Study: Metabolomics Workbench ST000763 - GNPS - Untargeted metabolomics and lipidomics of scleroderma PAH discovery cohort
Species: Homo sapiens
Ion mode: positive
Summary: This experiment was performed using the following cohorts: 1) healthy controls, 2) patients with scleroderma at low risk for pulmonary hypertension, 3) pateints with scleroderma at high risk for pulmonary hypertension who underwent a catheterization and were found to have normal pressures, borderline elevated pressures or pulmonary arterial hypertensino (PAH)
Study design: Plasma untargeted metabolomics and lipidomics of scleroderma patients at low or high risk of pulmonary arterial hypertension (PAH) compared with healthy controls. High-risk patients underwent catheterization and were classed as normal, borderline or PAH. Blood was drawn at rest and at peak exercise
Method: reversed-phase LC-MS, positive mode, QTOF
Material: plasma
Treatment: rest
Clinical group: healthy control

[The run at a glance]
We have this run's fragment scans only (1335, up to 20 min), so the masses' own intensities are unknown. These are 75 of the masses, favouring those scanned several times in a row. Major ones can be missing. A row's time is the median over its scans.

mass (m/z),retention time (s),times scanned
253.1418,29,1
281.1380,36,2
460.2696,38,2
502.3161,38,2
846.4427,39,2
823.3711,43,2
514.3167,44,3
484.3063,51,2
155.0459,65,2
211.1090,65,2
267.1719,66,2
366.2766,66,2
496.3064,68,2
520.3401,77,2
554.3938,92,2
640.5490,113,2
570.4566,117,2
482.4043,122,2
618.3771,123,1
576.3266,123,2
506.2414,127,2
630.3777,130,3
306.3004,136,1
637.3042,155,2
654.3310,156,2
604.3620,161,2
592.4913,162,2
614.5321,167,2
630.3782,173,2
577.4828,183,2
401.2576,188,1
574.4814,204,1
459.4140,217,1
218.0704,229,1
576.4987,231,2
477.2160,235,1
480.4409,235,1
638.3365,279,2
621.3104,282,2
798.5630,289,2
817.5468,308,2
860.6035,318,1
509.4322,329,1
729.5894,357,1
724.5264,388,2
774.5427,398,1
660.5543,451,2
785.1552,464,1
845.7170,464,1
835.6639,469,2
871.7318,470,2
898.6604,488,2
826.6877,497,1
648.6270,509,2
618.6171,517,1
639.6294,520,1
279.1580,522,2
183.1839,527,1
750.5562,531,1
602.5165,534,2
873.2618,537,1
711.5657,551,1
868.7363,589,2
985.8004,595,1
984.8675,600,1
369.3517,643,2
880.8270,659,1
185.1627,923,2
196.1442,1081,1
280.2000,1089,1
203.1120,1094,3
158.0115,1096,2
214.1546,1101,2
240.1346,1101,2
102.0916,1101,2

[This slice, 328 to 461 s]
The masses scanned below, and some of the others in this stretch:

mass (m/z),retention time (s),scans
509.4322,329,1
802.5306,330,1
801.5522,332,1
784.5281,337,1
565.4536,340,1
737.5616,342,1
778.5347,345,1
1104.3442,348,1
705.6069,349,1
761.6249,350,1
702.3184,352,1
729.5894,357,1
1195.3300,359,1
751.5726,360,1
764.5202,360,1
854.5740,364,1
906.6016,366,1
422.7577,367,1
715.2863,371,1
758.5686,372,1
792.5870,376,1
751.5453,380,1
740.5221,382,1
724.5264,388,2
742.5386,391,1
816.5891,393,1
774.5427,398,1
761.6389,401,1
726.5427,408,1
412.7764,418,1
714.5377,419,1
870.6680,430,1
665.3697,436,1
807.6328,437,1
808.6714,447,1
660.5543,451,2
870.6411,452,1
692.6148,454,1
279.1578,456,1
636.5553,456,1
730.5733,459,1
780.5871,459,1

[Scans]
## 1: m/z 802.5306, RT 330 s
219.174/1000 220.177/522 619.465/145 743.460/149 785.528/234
Likely formula C44H78NO8P ([M+Na]+, ion C44H78NNaO8P+). (p = 0.79). Likely class: Glycerophospholipids.
Peak formulas, by exact mass:
- 219.174 C15H23O+
- 743.460 C41H69NaO8P+ loss of C3H9N
- 785.528 C44H77NNaO7P+•

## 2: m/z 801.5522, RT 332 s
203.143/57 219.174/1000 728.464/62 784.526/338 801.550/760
[M+NH4]+ of C48H69N3O6; best candidate, uncertain: Irganox 3114, CC(C)(C)c1cc(Cn2c(=O)n(Cc3cc(C(C)(C)C)c(O)c(C(C)(C)C)c3)c(=O)n(Cc3cc(C(C)(C)C)c(O)c(C(C)(C)C)c3)c2=O)cc(C(C)(C)C)c1O. (p = 0.66). Likely class: Benzene and substituted derivatives.
Structure candidates for C48H69N3O6 [M+NH4]+, most likely first:
- Irganox 3114, CC(C)(C)c1cc(Cn2c(=O)n(Cc3cc(C(C)(C)C)c(O)c(C(C)(C)C)c3)c(=O)n(Cc3cc(C(C)(C)C)c(O)c(C(C)(C)C)c3)c2=O)cc(C(C)(C)C)c1O 0.66
- none of these 0.34
Peak formulas, by exact mass:
- 203.143 C14H19O+
- 219.174 C15H23O+
- 728.464 C44H62N3O6+ loss of C4H11N
- 784.526 C48H70N3O6+ loss of NH3
- 801.550 C48H73N4O6+ (precursor)

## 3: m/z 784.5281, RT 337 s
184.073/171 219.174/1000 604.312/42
[M+H]+ of C48H69N3O6; best candidate, uncertain: Irganox 3114, CC(C)(C)c1cc(Cn2c(=O)n(Cc3cc(C(C)(C)C)c(O)c(C(C)(C)C)c3)c(=O)n(Cc3cc(C(C)(C)C)c(O)c(C(C)(C)C)c3)c2=O)cc(C(C)(C)C)c1O. (p = 0.60).
Structure candidates for C48H69N3O6 [M+H]+, most likely first:
- Irganox 3114, CC(C)(C)c1cc(Cn2c(=O)n(Cc3cc(C(C)(C)C)c(O)c(C(C)(C)C)c3)c(=O)n(Cc3cc(C(C)(C)C)c(O)c(C(C)(C)C)c3)c2=O)cc(C(C)(C)C)c1O 0.60
- CC(C)(C)c1cc(Cn2c(=O)n(Cc3cc(C(C)(C)C)c(O)c(C(C)(C)C)c3)c(=O)n(Cc3ccc(C(C)(C)C)c(O)c3C(C)(C)C)c2=O)cc(C(C)(C)C)c1O 0.03
- none of these 0.37
Peak formulas, by exact mass:
- 219.174 C15H23O+

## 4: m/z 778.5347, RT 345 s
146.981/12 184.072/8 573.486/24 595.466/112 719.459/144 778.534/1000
Tentative composition C42H78NNaO8P+. (p = 0.51).
Peak formulas, by exact mass:
- 146.981 C2H5NaO4P+
- 719.459 C39H69NaO8P+ loss of C3H9N
- 778.534 C42H78NNaO8P+ (precursor)

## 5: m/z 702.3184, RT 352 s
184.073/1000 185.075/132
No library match. Ranked ion formulas (unconfirmed): C39H45FN3O8+, score 0.84. The first would be C39H44FN3O8 as [M+H]+.

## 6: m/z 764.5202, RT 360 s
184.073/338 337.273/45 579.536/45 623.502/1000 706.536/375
The ion is C43H75NO8P+.

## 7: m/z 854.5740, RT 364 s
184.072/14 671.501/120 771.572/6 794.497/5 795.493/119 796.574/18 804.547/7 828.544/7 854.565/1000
Likely formula C48H82NO8P ([M+Na]+, ion C48H82NNaO8P+). (p = 0.89). Likely class: Glycerophospholipids.
Peak formulas, by exact mass:
- 795.493 C45H73NaO8P+ loss of C3H9N
- 804.547 C44H80NNaO8P+ loss of C4H2
- 854.565 C48H82NNaO8P+ (precursor)

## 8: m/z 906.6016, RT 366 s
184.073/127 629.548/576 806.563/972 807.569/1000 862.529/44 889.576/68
The ion is C47H89NO13P+.

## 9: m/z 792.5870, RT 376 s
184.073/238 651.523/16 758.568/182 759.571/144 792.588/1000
A weak lead: PC O-38:6, C46H82NO7P, [M+H]+.

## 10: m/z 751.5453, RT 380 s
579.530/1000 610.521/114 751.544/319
Tentative composition C40H80O10P+.

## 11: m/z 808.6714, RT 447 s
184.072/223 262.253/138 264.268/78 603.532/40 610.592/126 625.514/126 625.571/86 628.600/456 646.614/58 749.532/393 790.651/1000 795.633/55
A weak lead: HexCer 42:3;O2, C48H89NO8, [M+H]+. (p = 0.52).
Peak formulas, by exact mass:
- 262.253 C18H32N+
- 264.268 C18H34N+
- 603.532 C39H71O4+
- 610.592 C42H76NO+ loss of C6H14O7
- 628.600 C42H78NO2+ loss of C6H12O6
- 646.614 C42H80NO3+ loss of C6H10O5
- 790.651 C48H88NO7+ loss of H2O

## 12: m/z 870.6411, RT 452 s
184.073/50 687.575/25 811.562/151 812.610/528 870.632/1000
Probably PC O-42:6, C50H90NO7P, as [M+Na]+. (p = 0.87).
Peak formulas, by exact mass:
- 687.575 C47H75O3+
- 811.562 C47H81NaO7P+ loss of C3H9N
- 870.632 C50H90NNaO7P+ (precursor)

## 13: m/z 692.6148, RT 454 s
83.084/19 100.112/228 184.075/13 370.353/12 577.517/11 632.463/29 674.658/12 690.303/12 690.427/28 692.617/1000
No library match. Ranked ion formulas (unconfirmed): C43H82NO5+, score 0.15. Small ions: 100.112 C6H14N+.

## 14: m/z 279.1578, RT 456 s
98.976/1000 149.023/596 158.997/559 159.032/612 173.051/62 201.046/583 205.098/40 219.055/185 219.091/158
Probably not a sample metabolite as such: calcium adduct ion, CaC10H27N2O4+. (p = 0.73)

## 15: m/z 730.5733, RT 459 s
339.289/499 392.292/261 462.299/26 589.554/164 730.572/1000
A weak lead: PE O-36:2, C41H80NO7P, [M+H]+. (p = 0.55).
Peak formulas, by exact mass:
- 339.289 C21H39O3+
- 392.292 C20H43NO4P+
- 462.299 C23H45NO6P+
- 589.554 C39H73O3+ loss of C2H8NO4P
- 730.572 C41H81NO7P+ (precursor)

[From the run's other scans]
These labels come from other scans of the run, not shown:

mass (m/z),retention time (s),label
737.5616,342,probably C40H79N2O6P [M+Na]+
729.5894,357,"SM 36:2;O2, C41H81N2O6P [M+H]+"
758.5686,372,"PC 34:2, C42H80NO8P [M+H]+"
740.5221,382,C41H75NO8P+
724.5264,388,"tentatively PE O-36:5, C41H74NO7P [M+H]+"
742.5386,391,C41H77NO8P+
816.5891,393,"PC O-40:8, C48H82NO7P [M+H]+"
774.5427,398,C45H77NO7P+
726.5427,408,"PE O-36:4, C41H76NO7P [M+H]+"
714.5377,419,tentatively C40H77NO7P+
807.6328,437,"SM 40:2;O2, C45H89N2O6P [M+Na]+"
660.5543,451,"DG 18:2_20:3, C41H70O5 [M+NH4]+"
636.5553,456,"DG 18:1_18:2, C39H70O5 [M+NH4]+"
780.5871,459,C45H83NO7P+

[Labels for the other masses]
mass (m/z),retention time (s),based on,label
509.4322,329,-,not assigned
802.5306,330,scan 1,probably C44H78NO8P [M+Na]+
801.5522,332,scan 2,"tentatively Irganox 3114, C48H69N3O6 [M+NH4]+, usually a lab contaminant"
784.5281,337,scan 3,"tentatively Irganox 3114, C48H69N3O6 [M+H]+, usually a lab contaminant"
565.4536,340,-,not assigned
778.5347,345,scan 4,tentatively C42H78NNaO8P+
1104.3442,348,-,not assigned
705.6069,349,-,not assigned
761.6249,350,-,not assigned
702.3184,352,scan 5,not assigned
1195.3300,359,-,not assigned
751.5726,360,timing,probably [M+Na]+ of the molecule that gives 729.5894 (SM 36:2;O2)
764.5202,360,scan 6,probably C43H75NO8P+
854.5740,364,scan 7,probably C48H82NO8P [M+Na]+
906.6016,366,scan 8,probably C47H89NO13P+
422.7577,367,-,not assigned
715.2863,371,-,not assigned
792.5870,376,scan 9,"tentatively PC O-38:6, C46H82NO7P [M+H]+"
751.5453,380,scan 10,tentatively C40H80O10P+
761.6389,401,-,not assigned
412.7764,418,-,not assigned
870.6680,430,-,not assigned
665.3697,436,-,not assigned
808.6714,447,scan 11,"tentatively HexCer 42:3;O2, C48H89NO8 [M+H]+"
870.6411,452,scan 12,"likely PC O-42:6, C50H90NO7P [M+Na]+"
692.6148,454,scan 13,not assigned
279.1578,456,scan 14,probably a calcium adduct ion
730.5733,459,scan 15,"tentatively PE O-36:2, C41H80NO7P [M+H]+"

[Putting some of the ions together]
- At 357 s, 2 masses probably come from one molecule, SM 36:2;O2 (C41H81N2O6P): 729.5894 [M+H]+ and 751.5726 [M+Na]+.